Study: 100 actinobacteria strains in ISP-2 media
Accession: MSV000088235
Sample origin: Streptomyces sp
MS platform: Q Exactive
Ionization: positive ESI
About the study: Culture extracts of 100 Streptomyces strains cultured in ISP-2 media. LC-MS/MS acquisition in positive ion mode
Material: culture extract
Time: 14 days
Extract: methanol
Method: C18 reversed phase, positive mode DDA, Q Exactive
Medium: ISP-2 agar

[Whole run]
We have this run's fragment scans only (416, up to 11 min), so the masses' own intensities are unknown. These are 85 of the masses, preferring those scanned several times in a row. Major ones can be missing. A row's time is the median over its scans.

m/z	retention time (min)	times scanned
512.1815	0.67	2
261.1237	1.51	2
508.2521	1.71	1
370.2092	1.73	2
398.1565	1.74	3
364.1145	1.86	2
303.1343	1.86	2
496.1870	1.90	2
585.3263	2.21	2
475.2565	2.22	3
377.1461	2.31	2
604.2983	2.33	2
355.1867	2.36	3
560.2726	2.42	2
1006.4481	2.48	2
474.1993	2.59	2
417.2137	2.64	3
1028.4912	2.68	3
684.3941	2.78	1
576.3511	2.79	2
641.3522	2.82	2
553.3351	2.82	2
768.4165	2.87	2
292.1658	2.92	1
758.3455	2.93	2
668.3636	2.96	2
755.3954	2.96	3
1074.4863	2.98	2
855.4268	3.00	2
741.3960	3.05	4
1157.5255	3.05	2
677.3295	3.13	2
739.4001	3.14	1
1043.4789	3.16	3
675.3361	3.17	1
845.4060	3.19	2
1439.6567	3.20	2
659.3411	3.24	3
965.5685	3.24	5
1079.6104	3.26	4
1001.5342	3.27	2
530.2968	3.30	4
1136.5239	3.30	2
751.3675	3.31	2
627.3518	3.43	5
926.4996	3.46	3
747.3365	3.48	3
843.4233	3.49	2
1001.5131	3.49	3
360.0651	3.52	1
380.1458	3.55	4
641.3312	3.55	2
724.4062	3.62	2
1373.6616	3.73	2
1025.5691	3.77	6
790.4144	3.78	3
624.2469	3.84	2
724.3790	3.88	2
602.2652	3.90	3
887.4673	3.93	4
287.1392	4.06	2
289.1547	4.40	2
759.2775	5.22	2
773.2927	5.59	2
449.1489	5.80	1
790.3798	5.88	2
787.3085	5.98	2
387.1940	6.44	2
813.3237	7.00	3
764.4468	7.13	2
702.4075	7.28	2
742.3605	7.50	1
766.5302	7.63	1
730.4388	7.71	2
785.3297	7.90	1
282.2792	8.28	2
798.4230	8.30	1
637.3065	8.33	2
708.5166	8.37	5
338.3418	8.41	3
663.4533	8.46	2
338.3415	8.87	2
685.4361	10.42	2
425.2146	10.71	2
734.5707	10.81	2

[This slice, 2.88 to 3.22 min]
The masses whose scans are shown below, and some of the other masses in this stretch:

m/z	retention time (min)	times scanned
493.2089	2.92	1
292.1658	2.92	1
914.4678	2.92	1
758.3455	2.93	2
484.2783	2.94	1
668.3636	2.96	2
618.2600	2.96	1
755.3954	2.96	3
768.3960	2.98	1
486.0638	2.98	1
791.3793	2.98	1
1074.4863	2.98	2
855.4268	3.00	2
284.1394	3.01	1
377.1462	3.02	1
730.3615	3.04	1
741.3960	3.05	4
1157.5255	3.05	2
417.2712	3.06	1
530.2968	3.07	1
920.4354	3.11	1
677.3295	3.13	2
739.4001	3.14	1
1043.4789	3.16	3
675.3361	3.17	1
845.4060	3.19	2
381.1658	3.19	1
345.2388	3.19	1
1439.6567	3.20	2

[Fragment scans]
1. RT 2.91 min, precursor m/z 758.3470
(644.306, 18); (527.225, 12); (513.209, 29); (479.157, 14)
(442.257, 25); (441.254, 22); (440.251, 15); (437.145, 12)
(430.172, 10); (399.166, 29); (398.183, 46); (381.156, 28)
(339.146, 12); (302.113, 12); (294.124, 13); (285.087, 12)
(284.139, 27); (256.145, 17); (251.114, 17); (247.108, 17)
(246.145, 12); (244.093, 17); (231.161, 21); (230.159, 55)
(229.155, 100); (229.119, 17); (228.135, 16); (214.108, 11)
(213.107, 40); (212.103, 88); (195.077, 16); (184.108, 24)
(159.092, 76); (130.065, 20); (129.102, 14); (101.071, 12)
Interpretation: Ion C34H48N9O11+, likely [M+H]+ of C34H47N9O11; structure open. Class: Polypeptides.
Candidates for C34H47N9O11 [M+H]+, with the chance of each: CC(C)C(NC(=O)C(CCC(N)=O)NC(=O)C(CC(=O)O)NC(=O)C(Cc1c[nH]c2ccccc12)NC(=O)C1CCCN1C(=O)C(N)CC(N)=O)C(=O)O (in silico), p=0.10; other, p=0.90
Annotated peaks: 101.071 = C4H9N2O+; 129.102 = C6H13N2O+; 130.065 = C9H8N+; 159.092 = C10H11N2+; 184.108 = C8H14N3O2+; 195.077 = C9H11N2O3+; 212.103 = C9H14N3O3+; 228.135 = C10H18N3O3+; 229.155 = C11H21N2O3+; 247.108 = C13H15N2O3+; 251.114 = C11H15N4O3+; 256.145 = C15H18N3O+; 284.139 = C16H18N3O2+; 294.124 = C17H16N3O2+; 302.113 = C15H16N3O4+

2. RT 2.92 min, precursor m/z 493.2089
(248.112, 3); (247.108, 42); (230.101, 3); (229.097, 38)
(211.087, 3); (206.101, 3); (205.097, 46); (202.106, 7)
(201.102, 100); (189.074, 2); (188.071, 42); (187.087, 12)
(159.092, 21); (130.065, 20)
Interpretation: Ion formula C26H29N4O6+; adduct and structure open. Class: Carboxylic acids and derivatives.
Annotated peaks: 130.065 = C9H8N+; 159.092 = C10H11N2+; 187.087 = C11H11N2O+; 188.071 = C11H10NO2+; 201.102 = C12H13N2O+; 205.097 = C11H13N2O2+; 229.097 = C13H13N2O2+; 247.108 = C13H15N2O3+

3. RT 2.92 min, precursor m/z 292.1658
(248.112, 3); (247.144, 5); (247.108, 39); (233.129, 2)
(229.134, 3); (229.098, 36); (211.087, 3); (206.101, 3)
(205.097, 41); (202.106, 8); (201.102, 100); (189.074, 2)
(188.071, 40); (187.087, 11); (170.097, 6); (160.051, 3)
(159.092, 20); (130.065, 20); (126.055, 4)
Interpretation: Ion C15H22N3O3+, likely [M+NH4]+ of C15H18N2O3; structure open. Class: Carboxylic acids and derivatives.
Annotated peaks: 130.065 = C9H8N+; 159.092 = C10H11N2+; 170.097 = C12H12N+; 187.087 = C11H11N2O+; 188.071 = C11H10NO2+; 201.102 = C12H13N2O+ loss of C3H9NO2; 205.097 = C11H13N2O2+ loss of C4H9NO; 229.098 = C13H13N2O2+; 247.108 = C13H15N2O3+ loss of C2H7N; 247.144 = C14H19N2O2+ loss of CH3NO

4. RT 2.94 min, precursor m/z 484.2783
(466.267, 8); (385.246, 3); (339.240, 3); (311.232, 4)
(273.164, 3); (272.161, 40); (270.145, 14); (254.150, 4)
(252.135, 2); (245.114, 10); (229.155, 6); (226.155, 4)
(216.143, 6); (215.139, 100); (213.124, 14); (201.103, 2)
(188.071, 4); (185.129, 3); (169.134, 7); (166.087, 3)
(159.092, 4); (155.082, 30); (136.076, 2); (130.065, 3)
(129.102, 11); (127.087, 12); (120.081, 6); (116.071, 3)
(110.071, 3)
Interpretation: Candidate ion formulas, none certain: C25H39N3NaO5+, score 0.11; C27H38N3O5+, score 0.09; C22H38N5O7+, score 0.08. Fragments with one fitting formula: 169.134 C9H17N2O+, 155.082 C7H11N2O2+, 129.102 C6H13N2O+, 127.087 C6H11N2O+, 120.081 C8H10N+.

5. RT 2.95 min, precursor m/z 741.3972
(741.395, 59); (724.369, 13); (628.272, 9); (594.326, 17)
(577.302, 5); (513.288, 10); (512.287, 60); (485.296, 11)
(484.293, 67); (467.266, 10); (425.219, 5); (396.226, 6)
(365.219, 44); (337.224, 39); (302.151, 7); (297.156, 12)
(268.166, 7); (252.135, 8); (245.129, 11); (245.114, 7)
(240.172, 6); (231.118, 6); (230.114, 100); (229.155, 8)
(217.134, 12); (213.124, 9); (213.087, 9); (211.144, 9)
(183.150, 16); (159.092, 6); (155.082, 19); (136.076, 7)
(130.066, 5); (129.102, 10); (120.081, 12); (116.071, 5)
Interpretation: Tentatively CCC(C)C(NC(=O)C1CCCN1C(=O)CNC(=O)C1CCCN1C(=O)C(N)Cc1ccccc1)C(=O)N1CCCC1C(=O)NC(CC(N)=O)C(=O)O or a related isomer (C36H52N8O9, [M+H]+).
Annotated peaks: 116.071 = C5H10NO2+; 120.081 = C8H10N+; 129.102 = C6H13N2O+; 130.066 = C9H8N+; 136.076 = C8H10NO+; 155.082 = C7H11N2O2+; 159.092 = C10H11N2+; 183.150 = C10H19N2O+; 211.144 = C11H19N2O2+; 213.124 = C10H17N2O3+; 217.134 = C13H17N2O+; 229.155 = C11H21N2O3+; 240.172 = C12H22N3O2+; 245.129 = C14H17N2O2+; 252.135 = C12H18N3O3+; 268.166 = C13H22N3O3+; 302.151 = C16H20N3O3+; 628.272 = C29H38N7O9+; 724.369 = C36H50N7O9+ loss of NH3; 741.395 = precursor

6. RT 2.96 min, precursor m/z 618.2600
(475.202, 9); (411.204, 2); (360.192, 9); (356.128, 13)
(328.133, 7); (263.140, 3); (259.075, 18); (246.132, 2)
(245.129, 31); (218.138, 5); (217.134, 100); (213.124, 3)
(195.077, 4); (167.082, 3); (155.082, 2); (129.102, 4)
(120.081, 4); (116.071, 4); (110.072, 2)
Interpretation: Ion C29H40N5O8S+, likely [M+H]+ of C29H39N5O8S; structure open. Class: Polypeptides.
Candidates for C29H39N5O8S [M+H]+, with the chance of each: CS(=O)CCC(NC(=O)C1CCC(=O)N1)C(=O)N1CCCC1C(=O)NC(Cc1ccccc1)C(=O)N1CCCC1C(=O)O (in silico), p=0.14; other, p=0.86
Annotated peaks: 116.071 = C5H10NO2+; 129.102 = C6H13N2O+; 217.134 = C13H17N2O+; 245.129 = C14H17N2O2+; 356.128 = C15H22N3O5S+; 475.202 = C23H31N4O5S+

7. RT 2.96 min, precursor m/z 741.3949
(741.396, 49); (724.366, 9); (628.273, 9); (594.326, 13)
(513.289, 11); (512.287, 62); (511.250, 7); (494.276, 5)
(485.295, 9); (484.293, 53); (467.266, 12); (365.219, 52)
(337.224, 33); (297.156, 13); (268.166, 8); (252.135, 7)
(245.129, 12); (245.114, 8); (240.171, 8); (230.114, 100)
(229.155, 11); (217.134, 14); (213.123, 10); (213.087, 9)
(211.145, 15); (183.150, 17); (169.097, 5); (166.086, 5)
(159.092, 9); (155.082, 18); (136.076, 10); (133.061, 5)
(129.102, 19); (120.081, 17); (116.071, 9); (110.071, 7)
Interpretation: Tentatively CCC(C)C(NC(=O)C1CCCN1C(=O)CNC(=O)C1CCCN1C(=O)C(N)Cc1ccccc1)C(=O)N1CCCC1C(=O)NC(CC(N)=O)C(=O)O or a related isomer (C36H52N8O9, [M+H]+).
Annotated peaks: 110.071 = C5H8N3+; 116.071 = C5H10NO2+; 120.081 = C8H10N+; 129.102 = C6H13N2O+; 133.061 = C4H9N2O3+; 136.076 = C8H10NO+; 155.082 = C7H11N2O2+; 159.092 = C10H11N2+; 166.086 = C9H12NO2+; 169.097 = C8H13N2O2+; 183.150 = C10H19N2O+; 211.145 = C11H19N2O2+; 213.123 = C10H17N2O3+; 217.134 = C13H17N2O+; 229.155 = C11H21N2O3+; 240.171 = C12H22N3O2+; 245.129 = C14H17N2O2+; 252.135 = C12H18N3O3+; 268.166 = C13H22N3O3+; 628.273 = C29H38N7O9+; 724.366 = C36H50N7O9+ loss of NH3; 741.396 = precursor

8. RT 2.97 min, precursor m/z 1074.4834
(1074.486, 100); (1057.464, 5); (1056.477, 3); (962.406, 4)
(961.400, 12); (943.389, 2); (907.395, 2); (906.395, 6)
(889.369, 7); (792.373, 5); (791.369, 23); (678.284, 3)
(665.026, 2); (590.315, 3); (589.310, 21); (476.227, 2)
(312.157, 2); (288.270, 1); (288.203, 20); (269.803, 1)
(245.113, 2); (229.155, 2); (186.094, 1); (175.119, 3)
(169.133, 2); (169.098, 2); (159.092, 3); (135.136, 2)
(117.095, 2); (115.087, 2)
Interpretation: Precursor loses H2O to 1056.477. Fragments with one fitting formula: 115.087 C5H11N2O+.

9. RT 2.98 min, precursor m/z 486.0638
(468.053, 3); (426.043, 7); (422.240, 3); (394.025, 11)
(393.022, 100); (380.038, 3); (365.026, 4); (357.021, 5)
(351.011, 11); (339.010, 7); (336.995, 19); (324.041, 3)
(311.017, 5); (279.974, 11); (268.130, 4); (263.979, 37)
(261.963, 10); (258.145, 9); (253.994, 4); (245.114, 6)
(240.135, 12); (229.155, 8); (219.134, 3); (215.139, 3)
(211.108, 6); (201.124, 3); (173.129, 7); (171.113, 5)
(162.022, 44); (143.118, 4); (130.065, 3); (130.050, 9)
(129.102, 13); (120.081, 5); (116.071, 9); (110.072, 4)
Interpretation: Candidate ion formulas, none certain: C18H20N3O9S2+, score 0.15. Fragments with one fitting formula: 130.050 C5H8NO3+, 129.102 C6H13N2O+, 120.081 C8H10N+, 116.071 C5H10NO2+.

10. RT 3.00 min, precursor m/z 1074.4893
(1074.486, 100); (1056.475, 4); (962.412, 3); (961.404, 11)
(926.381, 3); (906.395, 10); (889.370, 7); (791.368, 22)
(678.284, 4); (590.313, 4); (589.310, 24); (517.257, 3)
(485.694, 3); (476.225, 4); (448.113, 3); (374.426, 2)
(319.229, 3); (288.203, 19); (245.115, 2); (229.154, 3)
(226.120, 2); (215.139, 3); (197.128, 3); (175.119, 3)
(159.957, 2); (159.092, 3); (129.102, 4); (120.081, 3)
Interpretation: Fragments with one fitting formula: 159.092 C10H11N2+, 120.081 C8H10N+.

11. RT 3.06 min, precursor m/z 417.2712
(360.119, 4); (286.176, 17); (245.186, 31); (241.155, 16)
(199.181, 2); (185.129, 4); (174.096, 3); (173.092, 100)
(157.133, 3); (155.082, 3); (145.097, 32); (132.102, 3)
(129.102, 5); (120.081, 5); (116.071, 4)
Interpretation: Ion formula probably C19H37N4O6+.
Annotated peaks: 116.071 = C5H10NO2+; 120.081 = C8H10N+; 129.102 = C6H13N2O+; 145.097 = C6H13N2O2+; 173.092 = C7H13N2O3+; 185.129 = C9H17N2O2+; 241.155 = C12H21N2O3+; 245.186 = C12H25N2O3+; 286.176 = C13H24N3O4+

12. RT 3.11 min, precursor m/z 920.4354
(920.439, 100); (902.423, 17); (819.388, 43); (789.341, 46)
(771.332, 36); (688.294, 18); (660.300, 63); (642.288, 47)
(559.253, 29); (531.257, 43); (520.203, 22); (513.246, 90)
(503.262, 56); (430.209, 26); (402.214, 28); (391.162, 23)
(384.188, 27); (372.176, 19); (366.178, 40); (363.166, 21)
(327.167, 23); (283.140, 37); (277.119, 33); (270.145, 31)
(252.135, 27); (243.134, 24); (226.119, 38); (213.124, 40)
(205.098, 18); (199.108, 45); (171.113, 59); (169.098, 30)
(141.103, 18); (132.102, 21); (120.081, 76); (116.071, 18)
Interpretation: Precursor loses H2O to 902.423. Fragments with one fitting formula: 171.113 C8H15N2O2+, 141.103 C7H13N2O+, 132.102 C6H14NO2+, 120.081 C8H10N+, 116.071 C5H10NO2+.

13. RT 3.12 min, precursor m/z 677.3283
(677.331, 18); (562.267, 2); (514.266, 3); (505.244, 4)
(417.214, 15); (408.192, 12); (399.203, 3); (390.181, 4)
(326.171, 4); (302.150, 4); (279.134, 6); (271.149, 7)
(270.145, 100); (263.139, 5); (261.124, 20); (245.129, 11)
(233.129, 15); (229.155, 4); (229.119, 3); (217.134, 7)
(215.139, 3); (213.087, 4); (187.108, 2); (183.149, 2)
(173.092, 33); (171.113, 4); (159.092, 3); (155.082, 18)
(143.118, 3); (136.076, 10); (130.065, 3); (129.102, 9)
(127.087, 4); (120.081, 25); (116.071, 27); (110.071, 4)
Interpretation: [M+H]+ of C35H44N6O8; probably NC(Cc1ccc(O)cc1)C(=O)N1CCCC1C(=O)NC(Cc1ccccc1)C(=O)N1CCCC1C(=O)NCC(=O)N1CCCC1C(=O)O or a near isomer.
Annotated peaks: 110.071 = C5H8N3+; 116.071 = C5H10NO2+; 120.081 = C8H10N+; 129.102 = C6H13N2O+; 136.076 = C8H10NO+; 155.082 = C7H11N2O2+; 173.092 = C7H13N2O3+; 217.134 = C13H17N2O+; 233.129 = C13H17N2O2+; 245.129 = C14H17N2O2+; 261.124 = C14H17N2O3+; 263.139 = C14H19N2O3+; 270.145 = C12H20N3O4+; 302.150 = C16H20N3O3+; 326.171 = C15H24N3O5+; 390.181 = C23H24N3O3+; 408.192 = C23H26N3O4+; 417.214 = C21H29N4O5+; 677.331 = precursor

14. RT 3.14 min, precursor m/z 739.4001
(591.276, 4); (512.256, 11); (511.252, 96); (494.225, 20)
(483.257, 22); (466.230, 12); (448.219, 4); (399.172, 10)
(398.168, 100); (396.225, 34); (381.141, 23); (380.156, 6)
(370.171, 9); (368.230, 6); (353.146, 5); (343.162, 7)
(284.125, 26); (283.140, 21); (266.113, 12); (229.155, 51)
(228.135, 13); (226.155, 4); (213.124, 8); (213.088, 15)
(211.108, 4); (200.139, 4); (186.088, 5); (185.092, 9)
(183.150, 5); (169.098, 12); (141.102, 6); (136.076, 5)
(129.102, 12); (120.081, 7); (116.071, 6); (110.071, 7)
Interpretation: Candidate ion formulas, none certain: C37H59N2O13+, score 0.10. Fragments with one fitting formula: 141.102 C7H13N2O+, 136.076 C8H10NO+, 129.102 C6H13N2O+, 120.081 C8H10N+, 116.071 C5H10NO2+.

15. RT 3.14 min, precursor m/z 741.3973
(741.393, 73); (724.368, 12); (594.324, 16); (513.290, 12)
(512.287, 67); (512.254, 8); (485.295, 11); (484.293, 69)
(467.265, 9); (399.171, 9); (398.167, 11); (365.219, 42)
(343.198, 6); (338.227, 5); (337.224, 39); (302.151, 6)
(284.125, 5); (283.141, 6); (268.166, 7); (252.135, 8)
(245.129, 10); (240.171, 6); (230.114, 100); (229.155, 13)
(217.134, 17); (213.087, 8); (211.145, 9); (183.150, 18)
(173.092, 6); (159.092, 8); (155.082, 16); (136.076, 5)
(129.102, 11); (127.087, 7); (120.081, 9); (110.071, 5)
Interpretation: Tentatively CCC(C)C(NC(=O)C1CCCN1C(=O)CNC(=O)C1CCCN1C(=O)C(N)Cc1ccccc1)C(=O)N1CCCC1C(=O)NC(CC(N)=O)C(=O)O or a related isomer (C36H52N8O9, [M+H]+).
Annotated peaks: 110.071 = C5H8N3+; 120.081 = C8H10N+; 127.087 = C6H11N2O+; 129.102 = C6H13N2O+; 136.076 = C8H10NO+; 155.082 = C7H11N2O2+; 159.092 = C10H11N2+; 173.092 = C7H13N2O3+; 183.150 = C10H19N2O+; 211.145 = C11H19N2O2+; 213.087 = C9H13N2O4+; 217.134 = C13H17N2O+; 229.155 = C11H21N2O3+; 240.171 = C12H22N3O2+; 245.129 = C14H17N2O2+; 252.135 = C12H18N3O3+; 268.166 = C13H22N3O3+; 302.151 = C16H20N3O3+; 399.171 = C25H23N2O3+; 594.324 = C27H44N7O8+; 724.368 = C36H50N7O9+ loss of NH3; 741.393 = precursor

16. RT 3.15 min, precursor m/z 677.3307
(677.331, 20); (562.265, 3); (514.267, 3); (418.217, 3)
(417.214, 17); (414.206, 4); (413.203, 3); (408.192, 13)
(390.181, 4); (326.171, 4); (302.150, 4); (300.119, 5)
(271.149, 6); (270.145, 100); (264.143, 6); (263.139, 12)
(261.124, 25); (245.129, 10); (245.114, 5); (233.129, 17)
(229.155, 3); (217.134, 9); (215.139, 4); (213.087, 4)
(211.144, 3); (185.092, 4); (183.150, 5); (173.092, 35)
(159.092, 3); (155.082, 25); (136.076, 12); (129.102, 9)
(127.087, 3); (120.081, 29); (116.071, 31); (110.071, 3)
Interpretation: [M+H]+ of C35H44N6O8; probably NC(Cc1ccc(O)cc1)C(=O)N1CCCC1C(=O)NC(Cc1ccccc1)C(=O)N1CCCC1C(=O)NCC(=O)N1CCCC1C(=O)O or a near isomer.
Annotated peaks: 116.071 = C5H10NO2+; 120.081 = C8H10N+; 129.102 = C6H13N2O+; 136.076 = C8H10NO+; 155.082 = C7H11N2O2+; 173.092 = C7H13N2O3+; 183.150 = C10H19N2O+; 185.092 = C8H13N2O3+; 213.087 = C9H13N2O4+; 217.134 = C13H17N2O+; 233.129 = C13H17N2O2+; 245.129 = C14H17N2O2+; 261.124 = C14H17N2O3+; 263.139 = C14H19N2O3+; 270.145 = C12H20N3O4+; 300.119 = C12H18N3O6+; 390.181 = C23H24N3O3+; 408.192 = C23H26N3O4+; 414.206 = C27H28NO3+; 417.214 = C21H29N4O5+; 677.331 = precursor

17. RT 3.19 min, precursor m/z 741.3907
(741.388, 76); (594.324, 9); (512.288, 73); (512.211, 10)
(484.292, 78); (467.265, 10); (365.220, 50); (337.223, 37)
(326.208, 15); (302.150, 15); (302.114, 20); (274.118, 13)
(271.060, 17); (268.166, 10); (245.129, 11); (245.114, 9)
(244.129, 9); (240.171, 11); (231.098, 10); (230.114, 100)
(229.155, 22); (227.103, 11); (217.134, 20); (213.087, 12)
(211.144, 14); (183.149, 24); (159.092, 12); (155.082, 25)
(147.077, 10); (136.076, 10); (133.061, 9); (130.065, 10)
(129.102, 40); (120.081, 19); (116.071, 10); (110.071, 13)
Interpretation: Tentatively CCC(C)C(NC(=O)C1CCCN1C(=O)CNC(=O)C1CCCN1C(=O)C(N)Cc1ccccc1)C(=O)N1CCCC1C(=O)NC(CC(N)=O)C(=O)O or a related isomer (C36H52N8O9, [M+H]+).
Annotated peaks: 110.071 = C5H8N3+; 116.071 = C5H10NO2+; 120.081 = C8H10N+; 129.102 = C6H13N2O+; 130.065 = C9H8N+; 133.061 = C4H9N2O3+; 136.076 = C8H10NO+; 147.077 = C5H11N2O3+; 155.082 = C7H11N2O2+; 159.092 = C10H11N2+; 183.149 = C10H19N2O+; 211.144 = C11H19N2O2+; 217.134 = C13H17N2O+; 229.155 = C11H21N2O3+; 240.171 = C12H22N3O2+; 245.129 = C14H17N2O2+; 268.166 = C13H22N3O3+; 274.118 = C14H16N3O3+; 302.150 = C16H20N3O3+; 512.211 = C20H30N7O9+; 594.324 = C27H44N7O8+; 741.388 = precursor

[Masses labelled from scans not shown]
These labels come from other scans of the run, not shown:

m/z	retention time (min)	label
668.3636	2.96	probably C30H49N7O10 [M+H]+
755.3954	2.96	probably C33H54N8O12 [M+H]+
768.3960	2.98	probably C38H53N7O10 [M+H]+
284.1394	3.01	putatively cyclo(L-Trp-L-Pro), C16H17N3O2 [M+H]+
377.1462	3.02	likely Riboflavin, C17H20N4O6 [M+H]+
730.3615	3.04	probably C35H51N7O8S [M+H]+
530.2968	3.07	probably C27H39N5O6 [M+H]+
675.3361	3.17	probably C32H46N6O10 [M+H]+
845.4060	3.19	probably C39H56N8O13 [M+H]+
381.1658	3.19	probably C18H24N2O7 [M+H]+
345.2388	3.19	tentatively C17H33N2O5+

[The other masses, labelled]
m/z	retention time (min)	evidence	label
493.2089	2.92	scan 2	C26H29N4O6+
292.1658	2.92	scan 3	probably C15H18N2O3 [M+NH4]+
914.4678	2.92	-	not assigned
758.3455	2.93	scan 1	probably C34H47N9O11 [M+H]+
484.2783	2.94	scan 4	not assigned
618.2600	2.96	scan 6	probably C29H39N5O8S [M+H]+
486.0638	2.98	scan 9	not assigned
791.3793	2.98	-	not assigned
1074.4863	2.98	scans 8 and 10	not assigned
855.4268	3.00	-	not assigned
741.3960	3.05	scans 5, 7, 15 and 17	tentatively CCC(C)C(NC(=O)C1CCCN1C(=O)CNC(=O)C1CCCN1C(=O)C(N)Cc1ccccc1)C(=O)N1CCCC1C(=O)NC(CC(N)=O)C(=O)O or an isomer, C36H52N8O9 [M+H]+
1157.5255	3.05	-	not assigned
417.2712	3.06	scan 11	tentatively C19H37N4O6+
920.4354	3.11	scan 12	not assigned
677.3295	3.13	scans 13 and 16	likely NC(Cc1ccc(O)cc1)C(=O)N1CCCC1C(=O)NC(Cc1ccccc1)C(=O)N1CCCC1C(=O)NCC(=O)N1CCCC1C(=O)O or an isomer, C35H44N6O8 [M+H]+
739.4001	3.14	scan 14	not assigned
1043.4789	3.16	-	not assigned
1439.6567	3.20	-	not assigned